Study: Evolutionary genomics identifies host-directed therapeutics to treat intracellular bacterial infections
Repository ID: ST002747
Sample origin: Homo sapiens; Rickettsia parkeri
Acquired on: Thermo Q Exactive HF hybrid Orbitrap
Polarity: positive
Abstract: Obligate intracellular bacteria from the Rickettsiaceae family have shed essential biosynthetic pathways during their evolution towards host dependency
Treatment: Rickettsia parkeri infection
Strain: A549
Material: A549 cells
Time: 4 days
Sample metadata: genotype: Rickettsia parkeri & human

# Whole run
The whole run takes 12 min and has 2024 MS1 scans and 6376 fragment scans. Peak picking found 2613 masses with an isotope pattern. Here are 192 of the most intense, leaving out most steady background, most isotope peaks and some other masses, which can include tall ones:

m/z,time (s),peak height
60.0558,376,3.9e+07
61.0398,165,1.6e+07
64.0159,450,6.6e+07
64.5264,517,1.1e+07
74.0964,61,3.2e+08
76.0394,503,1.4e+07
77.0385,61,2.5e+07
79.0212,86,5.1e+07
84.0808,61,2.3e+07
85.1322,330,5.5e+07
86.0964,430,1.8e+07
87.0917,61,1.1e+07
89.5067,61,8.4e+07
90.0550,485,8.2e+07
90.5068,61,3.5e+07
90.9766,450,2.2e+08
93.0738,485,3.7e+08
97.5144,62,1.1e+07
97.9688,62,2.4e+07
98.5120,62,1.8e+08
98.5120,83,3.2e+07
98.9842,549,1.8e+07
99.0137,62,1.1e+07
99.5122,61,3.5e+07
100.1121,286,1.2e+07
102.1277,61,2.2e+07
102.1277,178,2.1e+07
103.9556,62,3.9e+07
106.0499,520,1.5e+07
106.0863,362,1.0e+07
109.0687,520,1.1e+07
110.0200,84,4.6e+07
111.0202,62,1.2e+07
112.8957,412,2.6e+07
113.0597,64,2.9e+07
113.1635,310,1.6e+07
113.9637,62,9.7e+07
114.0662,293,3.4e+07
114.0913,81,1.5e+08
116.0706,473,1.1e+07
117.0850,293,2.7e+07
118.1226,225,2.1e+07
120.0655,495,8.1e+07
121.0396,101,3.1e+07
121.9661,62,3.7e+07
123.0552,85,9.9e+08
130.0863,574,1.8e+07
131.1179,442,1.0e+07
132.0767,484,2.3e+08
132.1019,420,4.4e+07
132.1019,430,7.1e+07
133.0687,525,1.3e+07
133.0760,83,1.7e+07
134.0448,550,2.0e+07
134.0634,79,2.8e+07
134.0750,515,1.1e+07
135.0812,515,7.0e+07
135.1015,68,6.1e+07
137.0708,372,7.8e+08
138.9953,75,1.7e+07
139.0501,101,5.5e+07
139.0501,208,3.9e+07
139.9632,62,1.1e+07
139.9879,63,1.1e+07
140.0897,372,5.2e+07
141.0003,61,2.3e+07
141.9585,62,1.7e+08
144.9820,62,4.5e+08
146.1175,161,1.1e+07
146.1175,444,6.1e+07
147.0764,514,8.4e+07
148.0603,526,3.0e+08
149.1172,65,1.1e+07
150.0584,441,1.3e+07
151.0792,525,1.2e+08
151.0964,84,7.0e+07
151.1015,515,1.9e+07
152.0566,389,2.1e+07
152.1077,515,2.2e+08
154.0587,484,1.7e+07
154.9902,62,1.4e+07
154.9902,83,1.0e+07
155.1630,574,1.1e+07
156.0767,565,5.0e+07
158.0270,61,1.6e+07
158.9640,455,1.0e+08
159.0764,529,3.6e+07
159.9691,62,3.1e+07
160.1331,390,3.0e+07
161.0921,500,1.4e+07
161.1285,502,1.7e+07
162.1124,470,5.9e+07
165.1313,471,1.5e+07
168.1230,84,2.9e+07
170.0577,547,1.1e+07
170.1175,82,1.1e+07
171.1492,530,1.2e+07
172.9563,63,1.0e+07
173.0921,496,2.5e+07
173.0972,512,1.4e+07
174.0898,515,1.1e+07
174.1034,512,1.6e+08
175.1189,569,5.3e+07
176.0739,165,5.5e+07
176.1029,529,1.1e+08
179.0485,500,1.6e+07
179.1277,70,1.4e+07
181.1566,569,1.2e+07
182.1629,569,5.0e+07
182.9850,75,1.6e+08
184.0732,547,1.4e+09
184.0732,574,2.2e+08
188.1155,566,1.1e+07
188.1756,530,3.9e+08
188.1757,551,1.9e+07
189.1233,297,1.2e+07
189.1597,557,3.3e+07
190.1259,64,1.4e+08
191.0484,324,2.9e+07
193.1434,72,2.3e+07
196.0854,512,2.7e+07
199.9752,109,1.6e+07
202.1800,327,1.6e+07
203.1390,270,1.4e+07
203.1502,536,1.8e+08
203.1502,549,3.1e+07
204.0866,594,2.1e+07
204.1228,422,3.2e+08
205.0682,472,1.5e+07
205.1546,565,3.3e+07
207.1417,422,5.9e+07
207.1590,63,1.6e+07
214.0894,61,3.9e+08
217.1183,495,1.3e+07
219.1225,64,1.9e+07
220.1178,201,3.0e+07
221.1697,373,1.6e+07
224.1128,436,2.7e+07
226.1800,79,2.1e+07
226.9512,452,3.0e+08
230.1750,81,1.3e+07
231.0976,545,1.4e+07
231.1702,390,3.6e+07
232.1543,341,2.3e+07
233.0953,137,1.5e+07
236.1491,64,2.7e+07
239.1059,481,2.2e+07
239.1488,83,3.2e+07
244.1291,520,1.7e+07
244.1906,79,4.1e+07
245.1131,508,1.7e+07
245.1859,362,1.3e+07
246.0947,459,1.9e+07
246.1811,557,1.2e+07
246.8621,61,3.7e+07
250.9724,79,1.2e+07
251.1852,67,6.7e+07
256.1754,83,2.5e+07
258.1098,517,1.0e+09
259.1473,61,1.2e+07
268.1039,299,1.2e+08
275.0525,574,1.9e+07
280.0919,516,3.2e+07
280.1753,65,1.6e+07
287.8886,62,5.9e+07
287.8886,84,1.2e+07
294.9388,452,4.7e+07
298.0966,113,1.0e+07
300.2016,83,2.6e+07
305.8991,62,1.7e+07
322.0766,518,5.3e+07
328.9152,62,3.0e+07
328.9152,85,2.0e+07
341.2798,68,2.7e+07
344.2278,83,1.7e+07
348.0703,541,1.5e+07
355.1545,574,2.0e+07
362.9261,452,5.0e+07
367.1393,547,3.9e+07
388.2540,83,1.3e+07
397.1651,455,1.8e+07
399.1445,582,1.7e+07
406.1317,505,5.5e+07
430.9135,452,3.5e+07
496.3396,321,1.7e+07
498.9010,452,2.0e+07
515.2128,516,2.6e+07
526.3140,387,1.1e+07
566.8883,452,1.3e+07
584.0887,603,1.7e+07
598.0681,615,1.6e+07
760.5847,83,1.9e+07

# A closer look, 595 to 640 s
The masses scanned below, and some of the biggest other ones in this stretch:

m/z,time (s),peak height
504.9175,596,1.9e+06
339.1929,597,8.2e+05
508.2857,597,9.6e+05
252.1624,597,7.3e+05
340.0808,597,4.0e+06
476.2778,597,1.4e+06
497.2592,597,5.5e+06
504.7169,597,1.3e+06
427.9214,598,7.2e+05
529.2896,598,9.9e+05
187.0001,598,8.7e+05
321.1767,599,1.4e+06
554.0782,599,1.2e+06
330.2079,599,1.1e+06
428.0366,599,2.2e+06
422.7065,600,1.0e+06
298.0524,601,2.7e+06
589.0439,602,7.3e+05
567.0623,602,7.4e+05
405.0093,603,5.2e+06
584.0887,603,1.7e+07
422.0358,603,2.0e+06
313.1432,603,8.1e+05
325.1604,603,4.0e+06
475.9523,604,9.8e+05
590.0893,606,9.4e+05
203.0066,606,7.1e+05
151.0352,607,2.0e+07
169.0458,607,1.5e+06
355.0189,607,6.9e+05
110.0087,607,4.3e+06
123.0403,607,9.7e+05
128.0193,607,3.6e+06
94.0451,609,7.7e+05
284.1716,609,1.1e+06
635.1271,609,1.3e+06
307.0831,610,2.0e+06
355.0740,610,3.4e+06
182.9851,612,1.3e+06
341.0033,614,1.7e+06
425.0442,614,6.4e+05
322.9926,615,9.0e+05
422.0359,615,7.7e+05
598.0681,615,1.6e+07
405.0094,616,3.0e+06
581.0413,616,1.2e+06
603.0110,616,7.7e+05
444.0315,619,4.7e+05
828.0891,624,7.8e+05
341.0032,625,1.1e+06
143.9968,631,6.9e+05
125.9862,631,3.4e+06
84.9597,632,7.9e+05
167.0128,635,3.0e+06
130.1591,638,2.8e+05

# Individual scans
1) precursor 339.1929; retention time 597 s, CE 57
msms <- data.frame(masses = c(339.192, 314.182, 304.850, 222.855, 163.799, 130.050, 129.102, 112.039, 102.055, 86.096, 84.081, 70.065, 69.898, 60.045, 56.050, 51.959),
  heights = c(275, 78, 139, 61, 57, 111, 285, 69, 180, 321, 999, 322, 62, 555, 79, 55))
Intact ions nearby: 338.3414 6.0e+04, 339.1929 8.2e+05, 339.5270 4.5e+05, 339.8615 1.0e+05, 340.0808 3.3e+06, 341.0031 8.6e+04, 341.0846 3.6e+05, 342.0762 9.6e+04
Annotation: Low-mass fragments fit 130.050 C5H8NO3+, 129.102 C6H13N2O+, 112.039 C5H6NO2+, 102.055 C4H8NO2+, 86.096 C5H12N+, 84.081 C5H10N+, 70.065 C4H8N+, 60.045 C2H6NO+, 56.050 C3H6N+. Commonly read as 86.096 (leucine or isoleucine immonium), 84.081 (lysine or pipecolate immonium), 70.065 (proline immonium), though other structures fit. Ranked ion formulas (unconfirmed): C18H23N6O+, score 0.25.

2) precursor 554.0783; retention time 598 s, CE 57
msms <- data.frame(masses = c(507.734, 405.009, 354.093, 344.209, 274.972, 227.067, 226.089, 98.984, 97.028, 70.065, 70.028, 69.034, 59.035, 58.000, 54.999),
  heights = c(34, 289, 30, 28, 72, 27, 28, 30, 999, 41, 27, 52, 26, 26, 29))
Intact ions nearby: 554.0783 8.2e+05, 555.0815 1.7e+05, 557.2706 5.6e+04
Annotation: Ion C14H26N3O16P2+, likely [M+NH4]+ of C14H22N2O16P2; structure open. Likely class: Pyrimidine nucleotides.
Assigned peaks: 69.034: C4H5O+; 70.065: C4H8N+; 97.028: C5H5O2+; 274.972: C5H9O9P2+; 405.009: C9H15N2O12P2+ (C5H11NO4 lost)

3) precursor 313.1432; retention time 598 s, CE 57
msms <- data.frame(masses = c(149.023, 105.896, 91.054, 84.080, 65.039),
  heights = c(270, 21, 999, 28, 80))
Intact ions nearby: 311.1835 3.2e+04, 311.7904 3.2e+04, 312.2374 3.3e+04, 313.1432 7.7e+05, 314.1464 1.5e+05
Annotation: Ion formula C19H21O4+; adduct and structure open. Likely class: Benzene and substituted derivatives.
Assigned peaks: 65.039: C5H5+; 91.054: C7H7+; 149.023: C8H5O3+ (C11H16O lost)

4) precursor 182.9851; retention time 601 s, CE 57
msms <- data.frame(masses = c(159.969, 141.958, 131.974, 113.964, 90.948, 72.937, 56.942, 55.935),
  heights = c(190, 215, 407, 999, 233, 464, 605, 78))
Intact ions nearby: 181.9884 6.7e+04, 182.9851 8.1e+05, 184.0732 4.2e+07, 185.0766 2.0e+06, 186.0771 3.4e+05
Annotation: Likely inorganic or metal-containing ion.

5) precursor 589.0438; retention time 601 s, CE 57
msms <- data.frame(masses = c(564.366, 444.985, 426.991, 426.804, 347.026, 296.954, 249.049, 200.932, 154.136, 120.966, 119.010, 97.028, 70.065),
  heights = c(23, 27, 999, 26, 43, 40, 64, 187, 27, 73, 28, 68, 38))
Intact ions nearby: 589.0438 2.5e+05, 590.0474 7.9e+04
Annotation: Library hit: Uridine diphosphate glucose; C15H24N2O17P2; [M+Na]+; O=c1ccn(C2OC(COP(=O)(O)OP(=O)(O)OC3OC(CO)C(O)C(O)C3O)C(O)C2O)c(=O)[nH]1. No standard was run, so an isomer is possible. Class: Nucleosides, nucleotides, and analogues > Pyrimidine nucleotides.
Assigned peaks: 97.028: C5H5O2+; 119.010: C5H4NaO2+; 426.991: C9H14N2NaO12P2+ (C6H10O5 lost)

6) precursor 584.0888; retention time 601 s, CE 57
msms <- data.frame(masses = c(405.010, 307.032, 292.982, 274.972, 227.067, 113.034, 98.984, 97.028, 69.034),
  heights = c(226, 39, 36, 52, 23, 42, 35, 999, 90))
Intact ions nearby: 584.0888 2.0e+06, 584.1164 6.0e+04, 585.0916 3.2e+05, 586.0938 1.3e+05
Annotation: Comes out with scan 5, and together they fit one molecule, C15H24N2O17P2, as [M+Na]+ there and [M+NH4]+ here. Uridine diphosphate glucose, C15H24N2O17P2, [M+NH4]+, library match (level 2). SMILES O=c1ccn(C2OC(COP(=O)(O)OP(=O)(O)OC3OC(CO)C(O)C(O)C3O)C(O)C2O)c(=O)[nH]1 Stereochemistry is not determined. Class: Nucleosides, nucleotides, and analogues > Pyrimidine nucleotides.
Assigned peaks: 97.028: C5H5O2+; 113.034: C4H5N2O2+; 227.067: C9H11N2O5+; 274.972: C5H9O9P2+; 307.032: C9H12N2O8P+; 405.010: C9H15N2O12P2+ (C6H13NO5 lost)

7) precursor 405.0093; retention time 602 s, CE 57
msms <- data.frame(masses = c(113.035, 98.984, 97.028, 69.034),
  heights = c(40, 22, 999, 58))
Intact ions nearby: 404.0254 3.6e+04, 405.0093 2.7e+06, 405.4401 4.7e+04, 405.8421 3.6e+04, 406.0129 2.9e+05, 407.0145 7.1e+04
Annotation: C9H14N2O12P2, seen as [M+H]+. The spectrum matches Uridine 5'-diphosphate, O=c1ccn(C2OC(COP(=O)(O)OP(=O)(O)O)C(O)C2O)c(=O)[nH]1 (MSI level 2). (Nucleosides, nucleotides, and analogues / Pyrimidine nucleotides).
Assigned peaks: 69.034: C4H5O+; 97.028: C5H5O2+; 98.984: H4O4P+; 113.035: C4H5N2O2+ (piece *n1ccc(=O)[nH]c1=O)

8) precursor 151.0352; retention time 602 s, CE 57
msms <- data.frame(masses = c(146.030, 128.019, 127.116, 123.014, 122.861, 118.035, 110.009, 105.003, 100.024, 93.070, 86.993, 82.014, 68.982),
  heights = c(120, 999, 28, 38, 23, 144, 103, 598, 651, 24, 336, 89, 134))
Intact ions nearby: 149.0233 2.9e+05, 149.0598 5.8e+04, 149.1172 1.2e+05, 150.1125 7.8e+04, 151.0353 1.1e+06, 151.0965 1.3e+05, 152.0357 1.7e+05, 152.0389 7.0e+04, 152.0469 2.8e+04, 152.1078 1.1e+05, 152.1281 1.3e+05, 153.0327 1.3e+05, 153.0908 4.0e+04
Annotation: Probably not a sample metabolite as such: magnesium adduct ion, MgC5H7N2O2+.

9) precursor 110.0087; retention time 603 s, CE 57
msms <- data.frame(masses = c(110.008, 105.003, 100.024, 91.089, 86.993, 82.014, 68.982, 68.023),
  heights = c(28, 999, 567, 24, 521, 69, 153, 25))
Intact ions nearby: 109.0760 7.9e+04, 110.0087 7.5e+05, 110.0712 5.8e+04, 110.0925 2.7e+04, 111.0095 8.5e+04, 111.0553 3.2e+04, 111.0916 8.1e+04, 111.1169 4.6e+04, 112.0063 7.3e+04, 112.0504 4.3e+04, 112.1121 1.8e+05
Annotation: Probably not a sample metabolite as such: magnesium adduct ion, MgC3H4NO2+.

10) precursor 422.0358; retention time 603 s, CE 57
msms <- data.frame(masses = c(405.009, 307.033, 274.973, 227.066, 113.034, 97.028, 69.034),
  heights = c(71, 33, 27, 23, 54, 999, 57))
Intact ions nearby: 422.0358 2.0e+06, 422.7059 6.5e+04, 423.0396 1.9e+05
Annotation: Comes out with scan 7, and together they fit one molecule, C9H14N2O12P2, as [M+H]+ there and [M+NH4]+ here. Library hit: Uridine 5'-diphosphate; C9H14N2O12P2; [M+NH4]+; O=P(O)(OCC1OC(n2ccc(=O)[nH]c2=O)C(O)C1O)OP(=O)(O)O. Class: Nucleosides, nucleotides, and analogues > Pyrimidine nucleotides.
Assigned peaks: 97.028: C5H5O2+; 227.066: C9H11N2O5+ (piece *CC1OC(n2ccc(=O)[nH]c2=O)C(O)C1O); 405.009: C9H15N2O12P2+ (NH3 lost)

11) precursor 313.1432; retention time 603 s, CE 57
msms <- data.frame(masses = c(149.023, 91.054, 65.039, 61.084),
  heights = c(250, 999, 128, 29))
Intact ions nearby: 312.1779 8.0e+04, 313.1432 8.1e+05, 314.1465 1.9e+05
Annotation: Likely Benzyl butyl phthalate, CCCCOC(=O)c1ccccc1C(=O)OCc1ccccc1 or a close isomer (C19H20O4, [M+H]+). Likely class: Benzene and substituted derivatives.
Assigned peaks: 65.039: C5H5+; 91.054: C7H7+; 149.023: C8H5O3+ (C11H16O lost)

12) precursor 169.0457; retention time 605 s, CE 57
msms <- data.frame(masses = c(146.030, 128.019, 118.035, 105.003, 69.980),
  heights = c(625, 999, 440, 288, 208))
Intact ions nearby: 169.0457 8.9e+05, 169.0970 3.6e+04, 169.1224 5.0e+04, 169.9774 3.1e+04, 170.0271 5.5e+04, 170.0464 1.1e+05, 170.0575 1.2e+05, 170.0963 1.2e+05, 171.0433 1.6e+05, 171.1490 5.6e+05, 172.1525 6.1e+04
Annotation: Probably not a sample metabolite as such: magnesium adduct ion, MgC5H9N2O3+.

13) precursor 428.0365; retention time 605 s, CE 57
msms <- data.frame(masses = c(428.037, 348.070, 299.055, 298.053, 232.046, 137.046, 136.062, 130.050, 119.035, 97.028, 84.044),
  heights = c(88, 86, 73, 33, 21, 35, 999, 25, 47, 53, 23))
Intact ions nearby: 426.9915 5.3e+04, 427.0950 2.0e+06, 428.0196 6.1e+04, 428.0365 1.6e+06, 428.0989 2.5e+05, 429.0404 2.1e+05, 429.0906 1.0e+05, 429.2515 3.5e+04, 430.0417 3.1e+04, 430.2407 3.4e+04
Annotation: [M+H]+ of C10H15N5O10P2; best candidate, uncertain: Adenosine 5'-diphosphate, Nc1ncnc2c1ncn2C1OC(COP(=O)(O)OP(=O)(O)O)C(O)C1O. Likely class: Purine nucleotides.
Candidates for C10H15N5O10P2 [M+H]+, with the chance of each: Adenosine 5'-diphosphate, Nc1ncnc2c1ncn2C1OC(COP(=O)(O)OP(=O)(O)O)C(O)C1O, p=0.68; Adenosine 3',5'-diphosphate, Nc1ncnc2c1ncn2C1OC(COP(=O)(O)O)C(OP(=O)(O)O)C1O, p=0.05; something else, p=0.27
Assigned peaks: 97.028: C5H5O2+; 119.035: C5H3N4+; 136.062: C5H6N5+; 348.070: C10H15N5O7P+ (HPO3 lost); 428.037: precursor

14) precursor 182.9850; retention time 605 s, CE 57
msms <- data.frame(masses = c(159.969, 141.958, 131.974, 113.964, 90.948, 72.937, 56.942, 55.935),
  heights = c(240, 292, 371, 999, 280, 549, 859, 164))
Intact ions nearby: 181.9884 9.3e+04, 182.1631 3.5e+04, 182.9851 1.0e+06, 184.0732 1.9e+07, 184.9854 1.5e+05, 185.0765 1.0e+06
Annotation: Likely inorganic or metal-containing ion.

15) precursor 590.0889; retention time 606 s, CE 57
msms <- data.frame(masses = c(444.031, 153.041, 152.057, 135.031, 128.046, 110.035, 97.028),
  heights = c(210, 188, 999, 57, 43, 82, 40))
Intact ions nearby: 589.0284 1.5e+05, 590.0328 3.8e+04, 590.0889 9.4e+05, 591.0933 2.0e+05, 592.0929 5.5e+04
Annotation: Tentative: GDP-L-fucose (C16H25N5O15P2, [M+H]+), CC1OC(OP(=O)(O)OP(=O)(O)OCC2OC(n3cnc4c(=O)nc(N)[nH]c43)C(O)C2O)C(O)C(O)C1O, or a close isomer. (Nucleosides, nucleotides, and analogues / Purine nucleotides).
Assigned peaks: 97.028: C5H5O2+; 110.035: C4H4N3O+; 135.031: C5H3N4O+; 152.057: C5H6N5O+; 153.041: C5H5N4O2+

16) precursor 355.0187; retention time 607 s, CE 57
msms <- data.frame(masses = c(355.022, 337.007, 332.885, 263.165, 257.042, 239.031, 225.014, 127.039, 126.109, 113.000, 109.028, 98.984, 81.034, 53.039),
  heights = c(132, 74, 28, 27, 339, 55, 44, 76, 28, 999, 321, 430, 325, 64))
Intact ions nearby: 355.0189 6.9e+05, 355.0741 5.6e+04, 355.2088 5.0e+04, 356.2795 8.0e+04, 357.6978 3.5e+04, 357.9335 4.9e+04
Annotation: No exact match. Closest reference: Inositol 3,4-bisphosphate, O=P(O)(O)OC1C(O)C(O)C(O)C(O)C1OP(=O)(O)O ([M+H]+ 341.0033), shifted by +14.0157 (+CH2). So [M+H]+ of C7H16O12P2. Treat the relationship as a lead only.
Assigned peaks: 81.034: C5H5O+; 98.984: H4O4P+; 109.028: C6H5O2+; 113.000: CH6O4P+; 127.039: C6H7O3+; 257.042: C7H14O8P+ (H3PO4 lost); 355.022: precursor

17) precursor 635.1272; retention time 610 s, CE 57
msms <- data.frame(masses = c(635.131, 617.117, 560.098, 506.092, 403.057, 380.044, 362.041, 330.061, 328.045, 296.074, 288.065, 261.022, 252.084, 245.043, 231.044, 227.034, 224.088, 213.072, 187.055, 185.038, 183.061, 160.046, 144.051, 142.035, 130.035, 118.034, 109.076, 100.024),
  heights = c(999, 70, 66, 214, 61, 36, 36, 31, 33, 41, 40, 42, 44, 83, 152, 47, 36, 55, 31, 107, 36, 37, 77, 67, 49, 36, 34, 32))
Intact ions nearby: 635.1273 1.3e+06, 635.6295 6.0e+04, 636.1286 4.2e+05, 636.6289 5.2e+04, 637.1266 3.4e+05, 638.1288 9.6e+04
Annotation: Best formula C27H18F3N10O4P as [M+H]+; not identified further.
Assigned peaks: 109.076: C6H9N2+; 617.117: C27H17F3N10O3P+ (H2O lost); 635.131: precursor

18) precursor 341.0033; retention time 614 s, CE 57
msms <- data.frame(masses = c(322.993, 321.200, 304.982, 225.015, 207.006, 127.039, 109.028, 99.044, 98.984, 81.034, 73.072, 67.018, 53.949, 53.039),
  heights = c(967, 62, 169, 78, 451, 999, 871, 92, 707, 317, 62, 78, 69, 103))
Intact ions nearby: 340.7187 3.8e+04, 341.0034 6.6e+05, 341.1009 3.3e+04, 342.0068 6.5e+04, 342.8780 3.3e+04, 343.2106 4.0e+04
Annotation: Ion C6H15O12P2+, likely [M+H]+ of C6H14O12P2; structure open. Likely class: Organooxygen compounds.
Candidates for C6H14O12P2 [M+H]+, with the chance of each: 1,6-di-O-phosphono-fructose, O=C(COP(=O)(O)O)C(O)C(O)C(O)COP(=O)(O)O, p=0.16; Fosfructose, O=P(O)(O)OCC1OC(O)(COP(=O)(O)O)C(O)C1O, p=0.14; 1D-Myo-inositol 1,3-bisphosphate, O=P(O)(O)OC1C(O)C(O)C(O)C(OP(=O)(O)O)C1O, p=0.09; Glucose-1,6-diphosphate, O=P(O)(O)OCC1OC(OP(=O)(O)O)C(O)C(O)C1O, p=0.07; O=P(O)(O)OCC1OC(O)C(OP(=O)(O)O)C(O)C1O (in silico), p=0.04; something else, p=0.50
Assigned peaks: 53.039: C4H5+; 67.018: C4H3O+; 81.034: C5H5O+; 98.984: H4O4P+; 99.044: C5H7O2+; 109.028: C6H5O2+; 127.039: C6H7O3+; 304.982: C6H11O10P2+ (2 H2O lost); 322.993: C6H13O11P2+ (H2O lost)

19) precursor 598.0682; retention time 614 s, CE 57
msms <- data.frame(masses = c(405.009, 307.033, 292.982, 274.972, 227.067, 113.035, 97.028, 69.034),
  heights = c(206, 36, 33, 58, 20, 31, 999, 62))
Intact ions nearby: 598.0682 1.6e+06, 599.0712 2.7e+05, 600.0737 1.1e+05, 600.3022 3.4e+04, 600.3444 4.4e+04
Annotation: Ion formula C15H26N3O18P2+; adduct and structure open. Likely class: Pyrimidine nucleotides.
Assigned peaks: 69.034: C4H5O+; 97.028: C5H5O2+; 274.972: C5H9O9P2+; 405.009: C9H15N2O12P2+ (C6H11NO6 lost)

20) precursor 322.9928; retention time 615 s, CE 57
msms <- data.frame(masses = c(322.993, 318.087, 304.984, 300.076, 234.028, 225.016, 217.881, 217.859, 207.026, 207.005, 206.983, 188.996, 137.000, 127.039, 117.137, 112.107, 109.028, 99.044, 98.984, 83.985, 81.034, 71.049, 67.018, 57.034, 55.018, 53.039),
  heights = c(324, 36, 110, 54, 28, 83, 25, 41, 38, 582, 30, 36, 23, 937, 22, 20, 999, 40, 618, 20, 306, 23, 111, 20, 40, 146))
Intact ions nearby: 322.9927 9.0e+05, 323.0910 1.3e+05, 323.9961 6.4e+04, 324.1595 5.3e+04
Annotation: Elutes with scan 18, and together they fit one molecule, C6H14O12P2, as [M+H]+ there and [M+H-H2O]+ here. That would make the ion C6H13O11P2+.
Assigned peaks: 81.034: C5H5O+; 98.984: H4O4P+; 99.044: C5H7O2+; 109.028: C6H5O2+; 127.039: C6H7O3+; 225.016: C6H10O7P+ (H3PO4 lost); 322.993: precursor

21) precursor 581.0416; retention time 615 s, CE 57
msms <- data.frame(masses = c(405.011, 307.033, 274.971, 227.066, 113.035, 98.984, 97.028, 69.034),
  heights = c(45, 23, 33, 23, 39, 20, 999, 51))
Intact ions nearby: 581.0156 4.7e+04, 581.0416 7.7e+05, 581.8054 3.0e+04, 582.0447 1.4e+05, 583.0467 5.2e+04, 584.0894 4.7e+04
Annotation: Likely Uridine 5'-diphosphoglucuronic acid, O=C(O)C1OC(OP(=O)(O)OP(=O)(O)OCC2OC(n3ccc(=O)[nH]c3=O)C(O)C2O)C(O)C(O)C1O or a close isomer (C15H22N2O18P2, [M+H]+). Likely class: Pyrimidine nucleotides.
Assigned peaks: 69.034: C4H5O+; 97.028: C5H5O2+; 405.011: C9H15N2O12P2+ (C6H8O6 lost)

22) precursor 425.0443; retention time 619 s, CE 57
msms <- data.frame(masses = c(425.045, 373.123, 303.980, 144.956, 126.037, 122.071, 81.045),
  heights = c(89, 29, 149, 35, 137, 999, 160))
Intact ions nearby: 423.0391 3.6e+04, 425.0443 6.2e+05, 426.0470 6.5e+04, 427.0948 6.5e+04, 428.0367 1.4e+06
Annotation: Ion formula C12H19N4O7P2S+; adduct and structure open. Likely class: Diazines.
Assigned peaks: 81.045: C4H5N2+; 122.071: C6H8N3+; 126.037: C6H8NS+; 425.045: precursor

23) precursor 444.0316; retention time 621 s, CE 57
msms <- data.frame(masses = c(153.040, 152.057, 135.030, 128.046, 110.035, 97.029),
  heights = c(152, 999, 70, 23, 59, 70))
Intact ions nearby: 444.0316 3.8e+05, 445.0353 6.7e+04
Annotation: Guanosine diphosphate, C10H15N5O11P2, [M+H]+, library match (level 2). SMILES Nc1nc(=O)c2ncn(C3OC(COP(=O)(O)OP(=O)(O)O)C(O)C3O)c2[nH]1. Belongs to Purine nucleotides.
Assigned peaks: 97.029: C5H5O2+; 110.035: C4H4N3O+; 128.046: C4H6N3O2+; 135.030: C5H3N4O+; 152.057: C5H6N5O+ protonated guanine; 153.040: C5H5N4O2+

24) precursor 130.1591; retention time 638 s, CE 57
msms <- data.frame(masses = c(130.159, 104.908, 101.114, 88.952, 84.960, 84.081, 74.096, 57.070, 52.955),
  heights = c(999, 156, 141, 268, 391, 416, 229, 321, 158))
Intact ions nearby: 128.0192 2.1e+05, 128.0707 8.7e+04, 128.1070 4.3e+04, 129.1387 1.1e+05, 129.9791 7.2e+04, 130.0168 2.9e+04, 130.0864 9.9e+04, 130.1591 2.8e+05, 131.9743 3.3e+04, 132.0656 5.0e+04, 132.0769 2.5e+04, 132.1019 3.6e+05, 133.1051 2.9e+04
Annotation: Ion formula probably C8H20N+.

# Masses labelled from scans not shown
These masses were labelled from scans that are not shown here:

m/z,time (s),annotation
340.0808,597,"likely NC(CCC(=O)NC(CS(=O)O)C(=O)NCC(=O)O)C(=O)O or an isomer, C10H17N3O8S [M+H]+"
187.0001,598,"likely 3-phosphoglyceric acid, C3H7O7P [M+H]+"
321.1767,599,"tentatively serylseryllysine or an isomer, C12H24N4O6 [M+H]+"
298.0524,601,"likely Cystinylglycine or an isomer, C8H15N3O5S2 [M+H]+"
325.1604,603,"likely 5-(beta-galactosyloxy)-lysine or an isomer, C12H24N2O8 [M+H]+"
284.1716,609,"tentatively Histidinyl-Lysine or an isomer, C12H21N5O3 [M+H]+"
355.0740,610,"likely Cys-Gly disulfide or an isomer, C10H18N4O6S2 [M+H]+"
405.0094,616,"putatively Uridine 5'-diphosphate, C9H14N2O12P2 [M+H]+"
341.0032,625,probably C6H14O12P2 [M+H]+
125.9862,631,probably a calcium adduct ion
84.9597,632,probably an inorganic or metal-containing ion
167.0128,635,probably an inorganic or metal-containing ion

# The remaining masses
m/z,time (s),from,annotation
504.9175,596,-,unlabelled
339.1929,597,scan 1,unlabelled
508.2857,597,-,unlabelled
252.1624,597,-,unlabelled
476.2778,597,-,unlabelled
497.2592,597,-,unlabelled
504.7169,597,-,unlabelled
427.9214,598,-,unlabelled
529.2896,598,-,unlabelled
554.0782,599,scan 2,probably C14H22N2O16P2 [M+NH4]+
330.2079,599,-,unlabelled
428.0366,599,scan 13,"tentatively Adenosine 5'-diphosphate, C10H15N5O10P2 [M+H]+"
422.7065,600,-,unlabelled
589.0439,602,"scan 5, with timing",probably [M+Na]+ of the molecule that gives 584.0887 (putatively Uridine diphosphate glucose or an isomer)
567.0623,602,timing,probably [M+H]+ of the molecule that gives 584.0887 (putatively Uridine diphosphate glucose or an isomer)
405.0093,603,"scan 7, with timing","putatively Uridine 5'-diphosphate, C9H14N2O12P2 [M+H]+, though it may just be an in-source fragment of the molecule that gives 584.0887 (putatively Uridine diphosphate glucose or an isomer)"
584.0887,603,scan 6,"putatively Uridine diphosphate glucose or an isomer, C15H24N2O17P2 [M+NH4]+"
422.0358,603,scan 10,"putatively Uridine 5'-diphosphate, C9H14N2O12P2 [M+NH4]+"
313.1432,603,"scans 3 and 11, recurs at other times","likely Benzyl butyl phthalate or an isomer, C19H20O4 [M+H]+, usually a lab contaminant (perhaps background, or a peak's tail)"
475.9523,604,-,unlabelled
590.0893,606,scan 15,"tentatively GDP-L-fucose or an isomer, C16H25N5O15P2 [M+H]+"
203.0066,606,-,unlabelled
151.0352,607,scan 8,probably a magnesium adduct ion
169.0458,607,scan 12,probably a magnesium adduct ion
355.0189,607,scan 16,probably C7H16O12P2 [M+H]+
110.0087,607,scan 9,probably a magnesium adduct ion
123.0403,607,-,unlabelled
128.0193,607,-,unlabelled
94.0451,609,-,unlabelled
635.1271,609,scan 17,probably C27H18F3N10O4P [M+H]+
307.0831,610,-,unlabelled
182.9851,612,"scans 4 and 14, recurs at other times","probably an inorganic or metal-containing ion (perhaps background, or a peak's tail)"
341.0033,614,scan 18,probably C6H14O12P2 [M+H]+
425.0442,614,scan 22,C12H19N4O7P2S+
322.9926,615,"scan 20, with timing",probably [M+H-H2O]+ of the molecule that gives 341.0033 (C6H14O12P2)
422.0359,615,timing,probably [M+NH4]+ of the molecule that gives 405.0094 (putatively Uridine 5'-diphosphate)
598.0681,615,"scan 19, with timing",probably [M+NH4]+ of the molecule that gives 581.0413 (likely Uridine 5'-diphosphoglucuronic acid or an isomer)
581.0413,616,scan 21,"likely Uridine 5'-diphosphoglucuronic acid or an isomer, C15H22N2O18P2 [M+H]+"
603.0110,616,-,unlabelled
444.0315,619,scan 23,"putatively Guanosine diphosphate, C10H15N5O11P2 [M+H]+"
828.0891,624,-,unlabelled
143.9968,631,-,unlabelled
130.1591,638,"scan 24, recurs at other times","tentatively C8H20N+ (perhaps background, or a peak's tail)"

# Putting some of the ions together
- At 603 s, 3 masses probably come from one molecule, putatively Uridine diphosphate glucose or an isomer (C15H24N2O17P2): 584.0887 [M+NH4]+, 567.0623 [M+H]+ and 589.0439 [M+Na]+.
- At 614 s, 2 masses probably come from one molecule, C6H14O12P2: 341.0033 [M+H]+ and 322.9926 [M+H-H2O]+.
- At 616 s, 2 masses probably come from one molecule, likely Uridine 5'-diphosphoglucuronic acid or an isomer (C15H22N2O18P2): 581.0413 [M+H]+ and 598.0681 [M+NH4]+.
- At 616 s, 2 masses probably come from one molecule, putatively Uridine 5'-diphosphate (C9H14N2O12P2): 405.0094 [M+H]+ and 422.0359 [M+NH4]+.